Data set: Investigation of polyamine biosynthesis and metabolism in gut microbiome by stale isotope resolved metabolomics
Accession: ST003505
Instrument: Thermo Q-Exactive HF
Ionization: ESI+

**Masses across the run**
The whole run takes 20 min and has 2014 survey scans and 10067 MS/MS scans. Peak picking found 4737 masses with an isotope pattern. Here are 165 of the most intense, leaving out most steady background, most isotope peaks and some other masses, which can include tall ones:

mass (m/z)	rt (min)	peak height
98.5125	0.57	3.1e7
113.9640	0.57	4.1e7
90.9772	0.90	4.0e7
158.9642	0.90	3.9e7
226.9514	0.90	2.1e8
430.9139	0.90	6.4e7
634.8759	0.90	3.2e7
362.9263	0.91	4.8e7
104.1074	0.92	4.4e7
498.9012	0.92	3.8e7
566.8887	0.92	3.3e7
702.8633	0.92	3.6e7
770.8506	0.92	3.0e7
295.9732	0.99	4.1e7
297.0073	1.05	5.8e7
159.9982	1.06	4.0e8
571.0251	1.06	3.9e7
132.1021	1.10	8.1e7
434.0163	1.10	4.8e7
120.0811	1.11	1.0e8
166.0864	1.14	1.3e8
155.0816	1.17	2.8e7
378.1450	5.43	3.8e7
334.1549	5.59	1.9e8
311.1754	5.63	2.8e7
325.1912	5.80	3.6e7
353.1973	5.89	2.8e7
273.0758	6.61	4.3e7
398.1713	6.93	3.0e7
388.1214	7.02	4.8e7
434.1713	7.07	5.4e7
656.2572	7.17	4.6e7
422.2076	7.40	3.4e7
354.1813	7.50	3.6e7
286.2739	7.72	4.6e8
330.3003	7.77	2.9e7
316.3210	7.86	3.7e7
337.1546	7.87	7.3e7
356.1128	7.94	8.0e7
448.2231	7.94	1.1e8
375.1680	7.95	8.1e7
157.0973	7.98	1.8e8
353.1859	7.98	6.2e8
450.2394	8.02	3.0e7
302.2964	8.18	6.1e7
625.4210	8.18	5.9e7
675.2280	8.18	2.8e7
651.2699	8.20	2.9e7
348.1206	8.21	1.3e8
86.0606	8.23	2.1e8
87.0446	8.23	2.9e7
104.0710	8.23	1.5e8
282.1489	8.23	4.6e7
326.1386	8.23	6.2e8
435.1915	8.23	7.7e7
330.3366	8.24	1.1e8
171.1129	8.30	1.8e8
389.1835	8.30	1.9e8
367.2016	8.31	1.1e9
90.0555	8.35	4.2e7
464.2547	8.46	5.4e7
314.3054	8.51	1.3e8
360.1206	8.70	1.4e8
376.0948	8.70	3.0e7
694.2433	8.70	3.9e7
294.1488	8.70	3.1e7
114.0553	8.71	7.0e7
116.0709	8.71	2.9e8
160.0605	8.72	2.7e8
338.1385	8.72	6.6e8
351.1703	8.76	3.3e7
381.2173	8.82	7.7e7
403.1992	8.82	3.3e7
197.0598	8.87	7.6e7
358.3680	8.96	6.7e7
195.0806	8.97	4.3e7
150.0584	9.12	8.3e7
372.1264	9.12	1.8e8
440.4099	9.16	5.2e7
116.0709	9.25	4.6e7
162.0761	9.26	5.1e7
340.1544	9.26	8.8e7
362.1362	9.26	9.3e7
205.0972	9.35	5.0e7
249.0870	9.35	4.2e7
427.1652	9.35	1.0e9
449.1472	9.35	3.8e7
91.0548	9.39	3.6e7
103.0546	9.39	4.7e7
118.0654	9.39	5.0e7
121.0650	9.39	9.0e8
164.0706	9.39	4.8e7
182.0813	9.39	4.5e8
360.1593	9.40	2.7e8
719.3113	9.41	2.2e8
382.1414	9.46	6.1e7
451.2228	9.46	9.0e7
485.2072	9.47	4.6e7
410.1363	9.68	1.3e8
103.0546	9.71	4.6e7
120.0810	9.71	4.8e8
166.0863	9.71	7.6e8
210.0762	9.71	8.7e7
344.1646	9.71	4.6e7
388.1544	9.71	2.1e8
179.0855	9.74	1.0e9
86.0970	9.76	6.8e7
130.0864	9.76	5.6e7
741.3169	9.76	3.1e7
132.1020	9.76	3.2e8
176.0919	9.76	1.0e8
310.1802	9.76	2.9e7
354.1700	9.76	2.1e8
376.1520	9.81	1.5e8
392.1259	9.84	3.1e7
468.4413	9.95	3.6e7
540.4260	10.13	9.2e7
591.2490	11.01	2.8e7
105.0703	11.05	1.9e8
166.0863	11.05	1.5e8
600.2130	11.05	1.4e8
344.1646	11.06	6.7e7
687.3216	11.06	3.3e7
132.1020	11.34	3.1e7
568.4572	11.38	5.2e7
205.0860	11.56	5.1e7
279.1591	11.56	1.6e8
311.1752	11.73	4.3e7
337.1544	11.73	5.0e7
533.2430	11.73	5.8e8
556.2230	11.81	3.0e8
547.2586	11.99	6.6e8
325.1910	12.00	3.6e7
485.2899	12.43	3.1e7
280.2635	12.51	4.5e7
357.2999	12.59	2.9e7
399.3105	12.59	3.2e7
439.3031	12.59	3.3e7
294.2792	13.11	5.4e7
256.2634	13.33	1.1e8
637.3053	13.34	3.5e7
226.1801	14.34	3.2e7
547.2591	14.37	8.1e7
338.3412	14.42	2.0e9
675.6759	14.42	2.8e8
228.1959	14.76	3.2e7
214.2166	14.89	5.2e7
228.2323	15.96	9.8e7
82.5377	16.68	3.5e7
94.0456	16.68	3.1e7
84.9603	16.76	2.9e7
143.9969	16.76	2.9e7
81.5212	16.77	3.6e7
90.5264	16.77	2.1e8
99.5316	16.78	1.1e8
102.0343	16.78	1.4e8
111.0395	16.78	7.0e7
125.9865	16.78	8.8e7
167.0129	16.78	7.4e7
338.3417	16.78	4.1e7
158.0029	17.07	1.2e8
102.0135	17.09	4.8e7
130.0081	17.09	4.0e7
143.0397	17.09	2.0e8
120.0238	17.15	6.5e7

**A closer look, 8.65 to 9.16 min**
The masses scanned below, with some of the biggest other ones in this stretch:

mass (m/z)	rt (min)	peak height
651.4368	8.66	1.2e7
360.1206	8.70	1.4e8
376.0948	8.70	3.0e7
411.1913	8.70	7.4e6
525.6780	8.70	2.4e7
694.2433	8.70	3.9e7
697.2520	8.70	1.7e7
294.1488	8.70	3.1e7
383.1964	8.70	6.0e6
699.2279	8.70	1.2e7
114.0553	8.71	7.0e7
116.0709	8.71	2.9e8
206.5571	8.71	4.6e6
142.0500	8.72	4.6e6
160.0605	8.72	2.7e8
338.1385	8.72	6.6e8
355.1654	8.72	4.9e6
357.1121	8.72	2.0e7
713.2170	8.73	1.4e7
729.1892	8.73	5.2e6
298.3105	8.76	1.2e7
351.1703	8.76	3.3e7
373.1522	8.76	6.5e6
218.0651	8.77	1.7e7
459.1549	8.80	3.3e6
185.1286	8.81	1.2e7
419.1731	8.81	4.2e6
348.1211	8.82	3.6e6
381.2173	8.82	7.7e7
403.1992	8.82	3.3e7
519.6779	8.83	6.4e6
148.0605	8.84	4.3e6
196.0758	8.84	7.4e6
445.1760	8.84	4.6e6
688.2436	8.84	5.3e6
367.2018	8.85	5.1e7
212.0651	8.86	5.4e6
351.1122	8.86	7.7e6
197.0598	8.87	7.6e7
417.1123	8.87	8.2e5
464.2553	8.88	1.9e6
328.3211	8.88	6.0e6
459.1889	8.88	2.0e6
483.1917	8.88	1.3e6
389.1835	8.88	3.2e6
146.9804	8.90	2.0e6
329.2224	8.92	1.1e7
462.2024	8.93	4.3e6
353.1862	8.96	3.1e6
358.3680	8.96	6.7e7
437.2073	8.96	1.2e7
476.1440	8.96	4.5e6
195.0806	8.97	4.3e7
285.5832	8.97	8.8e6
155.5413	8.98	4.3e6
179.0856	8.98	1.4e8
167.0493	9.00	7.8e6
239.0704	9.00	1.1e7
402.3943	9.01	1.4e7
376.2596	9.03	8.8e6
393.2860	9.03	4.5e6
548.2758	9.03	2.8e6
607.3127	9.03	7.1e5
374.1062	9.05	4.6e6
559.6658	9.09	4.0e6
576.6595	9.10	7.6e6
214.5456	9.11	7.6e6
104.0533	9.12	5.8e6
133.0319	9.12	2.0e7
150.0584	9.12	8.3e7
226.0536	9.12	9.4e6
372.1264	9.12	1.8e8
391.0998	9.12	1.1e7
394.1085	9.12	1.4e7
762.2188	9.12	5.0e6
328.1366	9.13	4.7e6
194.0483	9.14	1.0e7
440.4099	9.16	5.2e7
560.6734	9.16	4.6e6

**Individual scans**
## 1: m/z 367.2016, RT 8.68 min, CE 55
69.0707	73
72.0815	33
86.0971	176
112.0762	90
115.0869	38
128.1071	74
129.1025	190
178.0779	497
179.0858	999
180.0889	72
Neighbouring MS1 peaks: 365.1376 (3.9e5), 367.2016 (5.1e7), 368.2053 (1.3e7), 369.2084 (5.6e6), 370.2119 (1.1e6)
Likely formula C22H26N2O3 ([M+H]+, ion C22H27N2O3+). (p = 0.99). Class: Fluorenes.
Chance of each structure for C22H26N2O3 [M+H]+:
22% CC(=O)NCCCCCNC(=O)OCC1c2ccccc2-c2ccccc21 (in silico)
78% not listed
Fragment ions:
69.0707 = C5H9+
86.0971 = C5H12N+
112.0762 = C6H10NO+
128.1071 = C7H14NO+
129.1025 = C6H13N2O+
178.0779 = C14H10+•
179.0858 = C14H11+

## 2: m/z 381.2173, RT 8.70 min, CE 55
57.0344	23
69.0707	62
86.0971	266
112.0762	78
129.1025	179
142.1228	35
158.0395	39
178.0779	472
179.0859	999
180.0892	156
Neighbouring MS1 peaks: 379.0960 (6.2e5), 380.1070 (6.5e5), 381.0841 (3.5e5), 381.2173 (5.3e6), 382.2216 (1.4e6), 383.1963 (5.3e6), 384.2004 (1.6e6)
Likely formula C23H28N2O3 ([M+H]+, ion C23H29N2O3+). (p = 0.94). Class: Fluorenes.
Chance of each structure for C23H28N2O3 [M+H]+:
21% CCC(=O)NCCCCCNC(=O)OCC1c2ccccc2-c2ccccc21 (in silico)
79% not listed
Fragment ions:
69.0707 = C5H9+
86.0971 = C5H12N+
112.0762 = C6H10NO+
129.1025 = C6H13N2O+
178.0779 = C14H10+•
179.0859 = C14H11+

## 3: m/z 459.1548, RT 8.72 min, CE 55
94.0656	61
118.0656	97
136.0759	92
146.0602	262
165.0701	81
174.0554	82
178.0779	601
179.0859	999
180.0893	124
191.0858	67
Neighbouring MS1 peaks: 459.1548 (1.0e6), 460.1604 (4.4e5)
Ion formula C26H23N2O6+; adduct and structure open. (p = 0.93).
Fragment ions:
94.0656 = C6H8N+
118.0656 = C8H8N+
136.0759 = C8H10NO+
146.0602 = C9H8NO+
165.0701 = C13H9+
174.0554 = C10H8NO2+
178.0779 = C14H10+•
179.0859 = C14H11+
191.0858 = C15H11+

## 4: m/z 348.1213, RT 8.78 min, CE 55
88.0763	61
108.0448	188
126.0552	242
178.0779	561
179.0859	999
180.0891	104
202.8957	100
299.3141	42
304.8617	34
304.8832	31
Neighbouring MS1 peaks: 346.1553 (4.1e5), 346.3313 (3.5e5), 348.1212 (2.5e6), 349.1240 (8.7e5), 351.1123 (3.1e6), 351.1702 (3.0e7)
Likely formula C19H19NO4 ([M+Na]+, ion C19H19NNaO4+). (p = 0.81). Class: Fluorenes.
Chance of each structure for C19H19NO4 [M+Na]+:
19% Fmoc-N-Me-Ala-OH, CC(C(=O)O)N(C)C(=O)OCC1c2ccccc2-c2ccccc21
10% Fmoc-Abu-OH, CCC(NC(=O)OCC1c2ccccc2-c2ccccc21)C(=O)O
8% 3-(9H-fluoren-9-ylmethoxycarbonylamino)butanoic acid, CC(CC(=O)O)NC(=O)OCC1c2ccccc2-c2ccccc21
8% Fmoc-GABA-OH, O=C(O)CCCNC(=O)OCC1c2ccccc2-c2ccccc21
6% COC(=O)C(C)NC(=O)OCC1c2ccccc2-c2ccccc21
49% not listed
Fragment ions:
88.0763 = C4H10NO+
108.0448 = C6H6NO+
126.0552 = C6H8NO2+
178.0779 = C14H10+•
179.0859 = C14H11+

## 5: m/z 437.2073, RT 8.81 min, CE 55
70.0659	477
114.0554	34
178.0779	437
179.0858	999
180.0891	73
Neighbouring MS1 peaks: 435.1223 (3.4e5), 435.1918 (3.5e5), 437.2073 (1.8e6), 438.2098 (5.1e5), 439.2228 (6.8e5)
Likely formula C25H28N2O5 ([M+H]+, ion C25H29N2O5+). (p = 0.98).
Chance of each structure for C25H28N2O5 [M+H]+:
33% CC(C)C(NC(=O)OCC1c2ccccc2-c2ccccc21)C(=O)N1CCCC1C(=O)O
9% CC(C)C(NC(=O)C1CCCN1C(=O)OCC1c2ccccc2-c2ccccc21)C(=O)O
58% not listed
Fragment ions:
70.0659 = C4H8N+
178.0779 = C14H10+•
179.0858 = C14H11+

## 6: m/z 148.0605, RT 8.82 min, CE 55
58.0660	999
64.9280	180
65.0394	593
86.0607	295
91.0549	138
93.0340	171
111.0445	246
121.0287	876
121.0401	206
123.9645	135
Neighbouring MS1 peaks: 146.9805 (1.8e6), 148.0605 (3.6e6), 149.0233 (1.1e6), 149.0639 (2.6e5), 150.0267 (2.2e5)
Likely formula C5H9NO4 ([M+H]+, ion C5H10NO4+).

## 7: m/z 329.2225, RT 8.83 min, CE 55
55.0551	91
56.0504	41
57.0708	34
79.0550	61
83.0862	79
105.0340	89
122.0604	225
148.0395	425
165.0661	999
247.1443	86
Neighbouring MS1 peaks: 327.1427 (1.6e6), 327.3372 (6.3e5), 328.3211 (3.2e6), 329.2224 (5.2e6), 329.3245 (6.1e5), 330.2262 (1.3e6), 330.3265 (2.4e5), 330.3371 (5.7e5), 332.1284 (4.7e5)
Likely formula C20H28N2O2 ([M+H]+, ion C20H29N2O2+). (p = 0.98). Class: Benzene and substituted derivatives.
Chance of each structure for C20H28N2O2 [M+H]+:
9% 4-N,4-N-dicyclohexylbenzene-1,4-dicarboxamide, NC(=O)c1ccc(C(=O)N(C2CCCCC2)C2CCCCC2)cc1
9% 3-N,3-N-dicyclohexylbenzene-1,3-dicarboxamide, NC(=O)c1cccc(C(=O)N(C2CCCCC2)C2CCCCC2)c1
82% not listed
Fragment ions:
55.0551 = C4H7+
56.0504 = C3H6N+
79.0550 = C6H7+
83.0862 = C6H11+
105.0340 = C7H5O+
122.0604 = C7H8NO+
148.0395 = C8H6NO2+
165.0661 = C8H9N2O2+
247.1443 = C14H19N2O2+

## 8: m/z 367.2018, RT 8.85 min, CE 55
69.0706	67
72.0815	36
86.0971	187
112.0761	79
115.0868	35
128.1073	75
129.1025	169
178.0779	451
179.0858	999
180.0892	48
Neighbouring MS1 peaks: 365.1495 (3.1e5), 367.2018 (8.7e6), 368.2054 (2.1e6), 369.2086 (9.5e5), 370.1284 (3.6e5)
Likely formula C22H26N2O3 ([M+H]+, ion C22H27N2O3+). (p = 0.99). Class: Fluorenes.
Chance of each structure for C22H26N2O3 [M+H]+:
22% CC(=O)NCCCCCNC(=O)OCC1c2ccccc2-c2ccccc21 (in silico)
78% not listed
Fragment ions:
69.0706 = C5H9+
86.0971 = C5H12N+
112.0761 = C6H10NO+
128.1073 = C7H14NO+
129.1025 = C6H13N2O+
178.0779 = C14H10+•
179.0858 = C14H11+

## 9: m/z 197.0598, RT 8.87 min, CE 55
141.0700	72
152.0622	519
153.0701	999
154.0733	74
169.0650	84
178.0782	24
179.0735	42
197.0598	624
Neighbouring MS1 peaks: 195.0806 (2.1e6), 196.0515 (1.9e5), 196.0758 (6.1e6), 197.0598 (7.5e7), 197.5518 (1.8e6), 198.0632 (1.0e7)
Likely formula C13H8O2 ([M+H]+, ion C13H9O2+). (p = 0.94). Class: Coumarins and derivatives.
Chance of each structure for C13H8O2 [M+H]+:
47% 6H-benzo[c]chromen-6-one, O=c1oc2ccccc2c2ccccc12
6% C=c1oc(=O)c2cccc3cccc1c32
47% not listed
Fragment ions:
141.0700 = C11H9+
152.0622 = C12H8+•
153.0701 = C12H9+
169.0650 = C12H9O+
197.0598 = C13H9O2+ (precursor)

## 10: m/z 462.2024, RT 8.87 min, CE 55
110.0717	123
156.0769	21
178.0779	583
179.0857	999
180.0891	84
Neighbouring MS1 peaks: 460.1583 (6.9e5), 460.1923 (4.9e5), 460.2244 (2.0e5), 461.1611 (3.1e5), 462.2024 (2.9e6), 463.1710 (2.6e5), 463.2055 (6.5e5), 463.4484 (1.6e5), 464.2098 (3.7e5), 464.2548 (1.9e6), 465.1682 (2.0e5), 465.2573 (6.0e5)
Ion formula C26H28N3O5+; adduct and structure open. Another ion of the same compound would help confirm this. (p = 0.96).
Fragment ions:
110.0717 = C5H8N3+
178.0779 = C14H10+•
179.0857 = C14H11+

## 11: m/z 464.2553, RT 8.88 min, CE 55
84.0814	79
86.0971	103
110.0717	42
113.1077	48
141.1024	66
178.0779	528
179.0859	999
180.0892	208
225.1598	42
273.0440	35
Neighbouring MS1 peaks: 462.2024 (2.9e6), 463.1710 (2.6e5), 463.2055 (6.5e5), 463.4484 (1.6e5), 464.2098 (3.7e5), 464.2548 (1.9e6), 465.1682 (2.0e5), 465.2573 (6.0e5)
Ion formula probably C27H34N3O4+. (p = 0.51).
Fragment ions:
84.0814 = C5H10N+
86.0971 = C5H12N+
110.0717 = C5H8N3+
113.1077 = C6H13N2+
141.1024 = C7H13N2O+
178.0779 = C14H10+•
179.0859 = C14H11+

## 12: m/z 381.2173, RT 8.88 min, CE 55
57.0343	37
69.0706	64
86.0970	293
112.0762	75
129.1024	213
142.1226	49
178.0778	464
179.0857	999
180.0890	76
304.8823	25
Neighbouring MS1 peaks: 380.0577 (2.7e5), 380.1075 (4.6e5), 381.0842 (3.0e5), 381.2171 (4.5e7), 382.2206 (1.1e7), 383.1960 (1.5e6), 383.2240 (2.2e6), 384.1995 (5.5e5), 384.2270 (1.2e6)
Likely formula C23H28N2O3 ([M+H]+, ion C23H29N2O3+). (p = 0.94). Class: Fluorenes.
Chance of each structure for C23H28N2O3 [M+H]+:
21% CCC(=O)NCCCCCNC(=O)OCC1c2ccccc2-c2ccccc21 (in silico)
79% not listed
Fragment ions:
69.0706 = C5H9+
86.0970 = C5H12N+
112.0762 = C6H10NO+
129.1024 = C6H13N2O+
142.1226 = C8H16NO+
178.0778 = C14H10+•
179.0857 = C14H11+

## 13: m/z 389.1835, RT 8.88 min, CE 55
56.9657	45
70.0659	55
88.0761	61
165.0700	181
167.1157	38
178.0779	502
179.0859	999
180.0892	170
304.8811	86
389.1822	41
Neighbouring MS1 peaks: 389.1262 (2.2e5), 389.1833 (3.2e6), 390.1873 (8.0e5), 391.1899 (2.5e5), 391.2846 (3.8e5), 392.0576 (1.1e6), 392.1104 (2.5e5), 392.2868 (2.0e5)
Likely formula C22H26N2O3 ([M+Na]+, ion C22H26N2NaO3+). (p = 0.92). Class: Fluorenes. Another ion of the same compound would help confirm this.
Fragment ions:
70.0659 = C4H8N+
88.0761 = C4H10NO+
165.0700 = C13H9+
178.0779 = C14H10+•
179.0859 = C14H11+
389.1822 = C22H26N2NaO3+ (precursor)

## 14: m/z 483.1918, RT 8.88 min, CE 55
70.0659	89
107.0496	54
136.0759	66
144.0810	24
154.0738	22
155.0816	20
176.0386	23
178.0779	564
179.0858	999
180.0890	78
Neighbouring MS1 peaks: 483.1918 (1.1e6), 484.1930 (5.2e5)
Ion formula probably C29H27N2O5+. (p = 0.85).
Fragment ions:
70.0659 = C4H8N+
107.0496 = C7H7O+
136.0759 = C8H10NO+
178.0779 = C14H10+•
179.0858 = C14H11+

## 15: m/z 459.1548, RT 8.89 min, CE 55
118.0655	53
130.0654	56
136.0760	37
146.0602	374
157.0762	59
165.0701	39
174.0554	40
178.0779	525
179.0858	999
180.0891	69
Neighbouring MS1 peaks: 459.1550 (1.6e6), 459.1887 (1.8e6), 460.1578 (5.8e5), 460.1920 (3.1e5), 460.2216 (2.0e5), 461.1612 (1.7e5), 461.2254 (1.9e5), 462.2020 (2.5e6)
Likely formula C26H22N2O6 ([M+H]+, ion C26H23N2O6+). (p = 0.92).
Chance of each structure for C26H22N2O6 [M+H]+:
12% O=CNc1ccccc1C(=O)CC(NC(=O)OCC1c2ccccc2-c2ccccc21)C(=O)O
88% not listed
Fragment ions:
118.0655 = C8H8N+
130.0654 = C9H8N+
146.0602 = C9H8NO+
157.0762 = C10H9N2+
174.0554 = C10H8NO2+
178.0779 = C14H10+•
179.0858 = C14H11+

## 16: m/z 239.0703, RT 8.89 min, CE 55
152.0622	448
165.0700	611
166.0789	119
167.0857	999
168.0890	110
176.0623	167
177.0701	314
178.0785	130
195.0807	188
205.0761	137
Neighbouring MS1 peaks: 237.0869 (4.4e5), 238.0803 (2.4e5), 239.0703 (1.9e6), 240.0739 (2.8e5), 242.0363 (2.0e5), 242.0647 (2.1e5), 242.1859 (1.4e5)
Likely formula C15H10O3 ([M+H]+, ion C15H11O3+). (p = 0.97).
Fragment ions:
152.0622 = C12H8+•
165.0700 = C13H9+
166.0789 = C13H10+•
167.0857 = C13H11+
176.0623 = C14H8+•
177.0701 = C14H9+
178.0785 = C14H10+•
195.0807 = C14H11O+

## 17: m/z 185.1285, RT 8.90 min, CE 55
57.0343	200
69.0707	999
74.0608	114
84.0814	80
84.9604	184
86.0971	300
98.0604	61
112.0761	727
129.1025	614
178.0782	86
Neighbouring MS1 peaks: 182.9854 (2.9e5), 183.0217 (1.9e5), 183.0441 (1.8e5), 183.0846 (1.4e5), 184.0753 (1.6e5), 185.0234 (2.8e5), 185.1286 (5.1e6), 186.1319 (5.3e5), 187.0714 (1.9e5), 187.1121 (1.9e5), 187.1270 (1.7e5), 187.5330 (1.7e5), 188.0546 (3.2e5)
Ion formula C9H17N2O2+; adduct and structure open. (p = 1.00).
Fragment ions:
57.0343 = C3H5O+
69.0707 = C5H9+
74.0608 = C3H8NO+
84.0814 = C5H10N+
86.0971 = C5H12N+
98.0604 = C5H8NO+
112.0761 = C6H10NO+
129.1025 = C6H13N2O+

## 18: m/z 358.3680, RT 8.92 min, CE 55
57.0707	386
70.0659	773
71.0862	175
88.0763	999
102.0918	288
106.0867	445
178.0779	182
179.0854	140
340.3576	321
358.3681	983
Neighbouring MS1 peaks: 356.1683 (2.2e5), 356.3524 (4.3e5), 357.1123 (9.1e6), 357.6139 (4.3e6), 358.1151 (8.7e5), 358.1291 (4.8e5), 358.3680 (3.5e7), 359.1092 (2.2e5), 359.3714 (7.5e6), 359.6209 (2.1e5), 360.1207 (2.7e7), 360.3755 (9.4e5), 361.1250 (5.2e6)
Ion formula C22H48NO2+; adduct and structure open. (p = 1.00).
Fragment ions:
57.0707 = C4H9+
71.0862 = C5H11+
358.3681 = C22H48NO2+ (precursor)

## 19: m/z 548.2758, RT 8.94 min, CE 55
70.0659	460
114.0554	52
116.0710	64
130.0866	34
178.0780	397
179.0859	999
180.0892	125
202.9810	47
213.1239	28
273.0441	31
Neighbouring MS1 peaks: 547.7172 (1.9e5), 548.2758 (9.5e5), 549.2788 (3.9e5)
Ion formula probably C31H38N3O6+. (p = 0.79).
Fragment ions:
70.0659 = C4H8N+
114.0554 = C5H8NO2+
116.0710 = C5H10NO2+
178.0780 = C14H10+•
179.0859 = C14H11+

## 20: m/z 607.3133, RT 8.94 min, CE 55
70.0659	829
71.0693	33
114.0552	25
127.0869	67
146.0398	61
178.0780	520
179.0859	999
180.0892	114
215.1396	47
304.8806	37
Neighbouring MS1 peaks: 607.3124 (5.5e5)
By mass alone: 127.0869 C6H11N2O+, 70.0659 C4H8N+. Possible markers: 70.0659 (proline immonium). No formula scored well. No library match.

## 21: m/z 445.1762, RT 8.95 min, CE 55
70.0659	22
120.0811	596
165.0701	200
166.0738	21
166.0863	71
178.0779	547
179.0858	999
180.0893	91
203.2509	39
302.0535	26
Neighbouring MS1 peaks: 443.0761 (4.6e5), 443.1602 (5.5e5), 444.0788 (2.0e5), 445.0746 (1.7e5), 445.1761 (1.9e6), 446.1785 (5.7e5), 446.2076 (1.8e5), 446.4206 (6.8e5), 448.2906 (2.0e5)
Likely formula C26H24N2O5 ([M+H]+, ion C26H25N2O5+). (p = 0.99).
Chance of each structure for C26H24N2O5 [M+H]+:
44% O=C(CNC(=O)OCC1c2ccccc2-c2ccccc21)NC(Cc1ccccc1)C(=O)O
5% O=C(O)CNC(=O)C(Cc1ccccc1)NC(=O)OCC1c2ccccc2-c2ccccc21
51% not listed
Fragment ions:
120.0811 = C8H10N+
165.0701 = C13H9+
166.0863 = C9H12NO2+
178.0779 = C14H10+•
179.0858 = C14H11+

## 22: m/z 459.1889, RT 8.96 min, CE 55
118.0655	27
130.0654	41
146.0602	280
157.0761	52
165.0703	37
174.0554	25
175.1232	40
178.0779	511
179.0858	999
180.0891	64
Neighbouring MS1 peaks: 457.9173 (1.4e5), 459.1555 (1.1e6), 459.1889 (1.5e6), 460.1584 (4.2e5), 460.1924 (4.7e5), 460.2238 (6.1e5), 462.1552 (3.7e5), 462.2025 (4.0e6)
Likely formula C25H28N2O5 ([M+Na]+, ion C25H28N2NaO5+). Another ion of the same compound would help confirm this. (p = 0.90).
Fragment ions:
130.0654 = C9H8N+
146.0602 = C9H8NO+
157.0761 = C10H9N2+
178.0779 = C14H10+•
179.0858 = C14H11+

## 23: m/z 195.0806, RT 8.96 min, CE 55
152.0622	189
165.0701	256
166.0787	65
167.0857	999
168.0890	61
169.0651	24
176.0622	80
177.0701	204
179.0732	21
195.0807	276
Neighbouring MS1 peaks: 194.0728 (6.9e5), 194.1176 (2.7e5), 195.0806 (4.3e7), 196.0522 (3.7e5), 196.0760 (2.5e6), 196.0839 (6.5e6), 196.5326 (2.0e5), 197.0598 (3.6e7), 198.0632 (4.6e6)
Ion formula C14H11O+; adduct and structure open. (p = 1.00).
Fragment ions:
152.0622 = C12H8+•
165.0701 = C13H9+
167.0857 = C13H11+
177.0701 = C14H9+
195.0807 = C14H11O+ (precursor)

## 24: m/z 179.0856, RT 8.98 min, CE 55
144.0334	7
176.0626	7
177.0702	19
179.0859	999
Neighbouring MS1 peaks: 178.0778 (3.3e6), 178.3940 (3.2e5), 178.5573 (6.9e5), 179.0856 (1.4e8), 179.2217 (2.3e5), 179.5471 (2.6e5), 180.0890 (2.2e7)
Ion formula C14H11+; adduct and structure open. May be an in-source fragment.

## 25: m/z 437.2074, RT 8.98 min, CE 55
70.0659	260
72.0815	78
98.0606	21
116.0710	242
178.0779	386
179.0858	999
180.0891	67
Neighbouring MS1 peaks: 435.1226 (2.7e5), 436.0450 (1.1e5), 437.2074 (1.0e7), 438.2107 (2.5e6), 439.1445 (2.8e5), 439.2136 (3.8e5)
Likely formula C25H28N2O5 ([M+H]+, ion C25H29N2O5+). (p = 0.98).
Chance of each structure for C25H28N2O5 [M+H]+:
33% CC(C)C(NC(=O)OCC1c2ccccc2-c2ccccc21)C(=O)N1CCCC1C(=O)O
9% CC(C)C(NC(=O)C1CCCN1C(=O)OCC1c2ccccc2-c2ccccc21)C(=O)O
58% not listed
Fragment ions:
70.0659 = C4H8N+
72.0815 = C4H10N+
116.0710 = C5H10NO2+
178.0779 = C14H10+•
179.0858 = C14H11+

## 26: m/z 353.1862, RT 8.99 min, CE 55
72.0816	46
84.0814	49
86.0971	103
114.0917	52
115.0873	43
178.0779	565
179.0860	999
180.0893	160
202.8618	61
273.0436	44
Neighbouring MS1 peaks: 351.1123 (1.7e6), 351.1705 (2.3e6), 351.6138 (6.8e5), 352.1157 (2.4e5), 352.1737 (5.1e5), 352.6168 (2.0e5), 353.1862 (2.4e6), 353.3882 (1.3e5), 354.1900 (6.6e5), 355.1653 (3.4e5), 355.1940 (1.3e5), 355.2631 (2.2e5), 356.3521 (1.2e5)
Likely formula C21H24N2O3 ([M+H]+, ion C21H25N2O3+). (p = 0.93). Class: Fluorenes.
Chance of each structure for C21H24N2O3 [M+H]+:
22% CC(=O)NCCCCNC(=O)OCC1c2ccccc2-c2ccccc21 (in silico)
78% not listed
Fragment ions:
72.0816 = C4H10N+
84.0814 = C5H10N+
86.0971 = C5H12N+
114.0917 = C6H12NO+
115.0873 = C5H11N2O+
178.0779 = C14H10+•
179.0860 = C14H11+

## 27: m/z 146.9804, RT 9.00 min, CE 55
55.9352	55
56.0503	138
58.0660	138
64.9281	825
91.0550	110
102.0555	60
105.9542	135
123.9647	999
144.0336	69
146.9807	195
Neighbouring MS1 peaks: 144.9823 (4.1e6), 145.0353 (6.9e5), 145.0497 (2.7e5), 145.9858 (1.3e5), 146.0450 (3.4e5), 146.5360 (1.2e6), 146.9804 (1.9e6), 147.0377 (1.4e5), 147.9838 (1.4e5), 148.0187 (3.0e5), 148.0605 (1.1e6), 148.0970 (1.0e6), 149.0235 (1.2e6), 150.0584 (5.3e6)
Likely inorganic or metal-containing ion. (p = 0.80)

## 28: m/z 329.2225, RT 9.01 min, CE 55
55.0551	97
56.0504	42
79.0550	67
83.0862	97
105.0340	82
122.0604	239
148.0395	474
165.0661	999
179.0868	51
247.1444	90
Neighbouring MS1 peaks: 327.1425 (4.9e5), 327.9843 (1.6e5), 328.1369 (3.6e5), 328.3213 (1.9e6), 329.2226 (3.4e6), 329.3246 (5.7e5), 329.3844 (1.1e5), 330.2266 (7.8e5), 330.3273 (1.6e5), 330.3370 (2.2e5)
Likely formula C20H28N2O2 ([M+H]+, ion C20H29N2O2+). (p = 0.98).
Chance of each structure for C20H28N2O2 [M+H]+:
9% 4-N,4-N-dicyclohexylbenzene-1,4-dicarboxamide, NC(=O)c1ccc(C(=O)N(C2CCCCC2)C2CCCCC2)cc1
9% 3-N,3-N-dicyclohexylbenzene-1,3-dicarboxamide, NC(=O)c1cccc(C(=O)N(C2CCCCC2)C2CCCCC2)c1
82% not listed
Fragment ions:
55.0551 = C4H7+
56.0504 = C3H6N+
79.0550 = C6H7+
83.0862 = C6H11+
105.0340 = C7H5O+
122.0604 = C7H8NO+
148.0395 = C8H6NO2+
165.0661 = C8H9N2O2+
179.0868 = C14H11+
247.1444 = C14H19N2O2+

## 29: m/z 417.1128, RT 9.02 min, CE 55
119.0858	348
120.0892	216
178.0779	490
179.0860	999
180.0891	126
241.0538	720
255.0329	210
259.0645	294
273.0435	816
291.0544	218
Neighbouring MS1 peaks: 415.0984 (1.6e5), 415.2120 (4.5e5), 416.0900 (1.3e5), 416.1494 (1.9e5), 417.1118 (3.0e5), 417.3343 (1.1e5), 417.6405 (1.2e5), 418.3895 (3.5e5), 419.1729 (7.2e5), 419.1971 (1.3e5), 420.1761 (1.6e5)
By mass alone: 119.0858 C9H11+. No formula scored well. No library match.

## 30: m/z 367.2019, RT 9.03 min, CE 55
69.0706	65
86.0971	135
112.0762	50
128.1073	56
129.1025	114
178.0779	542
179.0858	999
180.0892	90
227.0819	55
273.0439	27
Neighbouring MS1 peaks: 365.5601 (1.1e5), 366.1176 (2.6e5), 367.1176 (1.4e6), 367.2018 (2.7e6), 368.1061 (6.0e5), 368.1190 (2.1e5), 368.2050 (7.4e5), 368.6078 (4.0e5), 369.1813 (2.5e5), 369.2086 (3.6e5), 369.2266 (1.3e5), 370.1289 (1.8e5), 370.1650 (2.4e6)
Likely formula C22H26N2O3 ([M+H]+, ion C22H27N2O3+). (p = 0.98). Class: Fluorenes.
Chance of each structure for C22H26N2O3 [M+H]+:
22% CC(=O)NCCCCCNC(=O)OCC1c2ccccc2-c2ccccc21 (in silico)
78% not listed
Fragment ions:
69.0706 = C5H9+
86.0971 = C5H12N+
112.0762 = C6H10NO+
128.1073 = C7H14NO+
129.1025 = C6H13N2O+
178.0779 = C14H10+•
179.0858 = C14H11+
227.0819 = C13H11N2O2+

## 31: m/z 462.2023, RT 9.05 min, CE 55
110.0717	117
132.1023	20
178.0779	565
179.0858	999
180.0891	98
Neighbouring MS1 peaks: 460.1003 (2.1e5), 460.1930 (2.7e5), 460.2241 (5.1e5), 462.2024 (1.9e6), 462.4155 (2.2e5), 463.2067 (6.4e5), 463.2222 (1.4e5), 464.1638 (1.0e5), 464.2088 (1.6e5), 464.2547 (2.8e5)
By mass alone: 110.0717 C5H8N3+. Ranked ion formulas (unconfirmed): C18H32N5O7S+, score 0.18. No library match.

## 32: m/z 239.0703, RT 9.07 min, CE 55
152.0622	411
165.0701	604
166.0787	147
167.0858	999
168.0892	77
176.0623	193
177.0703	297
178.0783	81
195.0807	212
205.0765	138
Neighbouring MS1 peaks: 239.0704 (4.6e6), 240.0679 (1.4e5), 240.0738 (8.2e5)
Likely formula C15H10O3 ([M+H]+, ion C15H11O3+). (p = 0.98).
Fragment ions:
152.0622 = C12H8+•
165.0701 = C13H9+
166.0787 = C13H10+•
167.0858 = C13H11+
176.0623 = C14H8+•
177.0703 = C14H9+
195.0807 = C14H11O+

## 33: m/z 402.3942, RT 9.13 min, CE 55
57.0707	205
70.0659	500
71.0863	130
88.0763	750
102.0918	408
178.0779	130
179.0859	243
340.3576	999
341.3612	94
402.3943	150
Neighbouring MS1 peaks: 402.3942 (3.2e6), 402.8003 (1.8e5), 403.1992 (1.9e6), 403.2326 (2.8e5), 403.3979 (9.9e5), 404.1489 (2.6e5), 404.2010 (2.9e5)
Ion formula C24H52NO3+; adduct and structure open. (p = 1.00).
Fragment ions:
57.0707 = C4H9+
70.0659 = C4H8N+
71.0863 = C5H11+
88.0763 = C4H10NO+
102.0918 = C5H12NO+
402.3943 = C24H52NO3+ (precursor)

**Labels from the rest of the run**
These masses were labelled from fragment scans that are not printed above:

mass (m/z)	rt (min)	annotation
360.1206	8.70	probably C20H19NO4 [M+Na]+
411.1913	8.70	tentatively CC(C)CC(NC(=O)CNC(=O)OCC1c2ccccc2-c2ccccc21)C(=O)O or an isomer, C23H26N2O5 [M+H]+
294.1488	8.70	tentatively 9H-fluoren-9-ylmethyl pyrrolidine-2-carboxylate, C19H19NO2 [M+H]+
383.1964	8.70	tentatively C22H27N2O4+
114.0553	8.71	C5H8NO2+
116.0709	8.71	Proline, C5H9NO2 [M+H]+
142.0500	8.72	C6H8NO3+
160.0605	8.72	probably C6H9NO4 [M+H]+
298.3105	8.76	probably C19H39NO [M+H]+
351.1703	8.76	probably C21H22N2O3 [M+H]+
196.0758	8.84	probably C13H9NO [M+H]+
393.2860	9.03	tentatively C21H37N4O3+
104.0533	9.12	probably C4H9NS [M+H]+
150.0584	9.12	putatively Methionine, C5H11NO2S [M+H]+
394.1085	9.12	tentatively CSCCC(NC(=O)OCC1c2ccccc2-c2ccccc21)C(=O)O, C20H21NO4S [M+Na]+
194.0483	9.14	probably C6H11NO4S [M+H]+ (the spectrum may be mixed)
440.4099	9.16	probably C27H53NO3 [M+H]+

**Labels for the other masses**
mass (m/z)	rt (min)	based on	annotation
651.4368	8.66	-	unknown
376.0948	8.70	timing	probably [M+K]+ of the molecule that gives 360.1206 (C20H19NO4)
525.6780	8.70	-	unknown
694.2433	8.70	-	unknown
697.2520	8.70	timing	probably [2M+Na]+ of the molecule that gives 360.1206 (C20H19NO4)
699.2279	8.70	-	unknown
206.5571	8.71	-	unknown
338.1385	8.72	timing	probably [M+H]+ of the molecule that gives 360.1206 (C20H19NO4)
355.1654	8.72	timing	probably [M+NH4]+ of the molecule that gives 360.1206 (C20H19NO4)
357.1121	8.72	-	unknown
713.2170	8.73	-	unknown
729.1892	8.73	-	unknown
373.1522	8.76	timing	probably [M+Na]+ of the molecule that gives 351.1703 (C21H22N2O3)
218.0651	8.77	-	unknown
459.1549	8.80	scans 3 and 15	probably C26H22N2O6 [M+H]+
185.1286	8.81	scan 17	C9H17N2O2+
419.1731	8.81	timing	probably [M+K]+ of the molecule that gives 381.2173 (C23H28N2O3)
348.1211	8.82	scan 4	probably C19H19NO4 [M+Na]+
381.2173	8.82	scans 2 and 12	probably C23H28N2O3 [M+H]+
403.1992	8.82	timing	probably [M+Na]+ of the molecule that gives 381.2173 (C23H28N2O3)
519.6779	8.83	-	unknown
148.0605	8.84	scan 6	probably C5H9NO4 [M+H]+
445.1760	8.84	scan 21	probably C26H24N2O5 [M+H]+
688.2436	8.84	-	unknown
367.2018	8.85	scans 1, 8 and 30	probably C22H26N2O3 [M+H]+
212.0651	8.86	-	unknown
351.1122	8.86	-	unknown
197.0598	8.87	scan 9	probably C13H8O2 [M+H]+
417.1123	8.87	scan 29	unknown
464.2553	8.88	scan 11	tentatively C27H34N3O4+
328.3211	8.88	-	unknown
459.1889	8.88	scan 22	probably C25H28N2O5 [M+Na]+
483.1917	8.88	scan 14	tentatively C29H27N2O5+
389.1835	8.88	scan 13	probably C22H26N2O3 [M+Na]+
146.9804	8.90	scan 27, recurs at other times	probably an inorganic or metal-containing ion (perhaps background, or a peak's tail)
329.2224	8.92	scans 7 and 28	probably C20H28N2O2 [M+H]+
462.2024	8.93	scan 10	probably C26H28N3O5+
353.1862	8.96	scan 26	probably C21H24N2O3 [M+H]+
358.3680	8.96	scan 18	C22H48NO2+
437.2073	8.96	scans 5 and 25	probably C25H28N2O5 [M+H]+
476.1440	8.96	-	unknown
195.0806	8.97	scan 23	C14H11O+
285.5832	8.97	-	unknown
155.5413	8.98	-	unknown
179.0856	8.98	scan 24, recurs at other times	probably C14H11+ (perhaps background, or a peak's tail)
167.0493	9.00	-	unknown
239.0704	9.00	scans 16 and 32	probably C15H10O3 [M+H]+
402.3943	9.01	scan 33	C24H52NO3+
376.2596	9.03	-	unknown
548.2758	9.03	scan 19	tentatively C31H38N3O6+
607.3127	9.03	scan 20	unknown
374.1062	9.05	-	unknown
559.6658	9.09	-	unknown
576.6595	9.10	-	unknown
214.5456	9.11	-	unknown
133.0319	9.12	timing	probably [M+H-NH3]+ of the molecule that gives 150.0584 (putatively Methionine)
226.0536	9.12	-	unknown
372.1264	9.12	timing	probably [M+H]+ of the molecule that gives 394.1085 (tentatively CSCCC(NC(=O)OCC1c2ccccc2-c2ccccc21)C(=O)O)
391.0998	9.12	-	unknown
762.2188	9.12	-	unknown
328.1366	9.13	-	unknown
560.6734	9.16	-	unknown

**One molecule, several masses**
- At 8.70 min, 5 masses probably come from one molecule, C20H19NO4: 360.1206 [M+Na]+, 338.1385 [M+H]+, 355.1654 [M+NH4]+, 376.0948 [M+K]+ and 697.2520 [2M+Na]+.
- At 8.76 min, 2 masses probably come from one molecule, C21H22N2O3: 351.1703 [M+H]+ and 373.1522 [M+Na]+.
- At 8.82 min, 3 masses probably come from one molecule, C23H28N2O3: 381.2173 [M+H]+, 403.1992 [M+Na]+ and 419.1731 [M+K]+.
- At 9.12 min, 2 masses probably come from one molecule, putatively Methionine (C5H11NO2S): 150.0584 [M+H]+ and 133.0319 [M+H-NH3]+.
- At 9.12 min, 2 masses probably come from one molecule, tentatively CSCCC(NC(=O)OCC1c2ccccc2-c2ccccc21)C(=O)O (C20H21NO4S): 394.1085 [M+Na]+ and 372.1264 [M+H]+.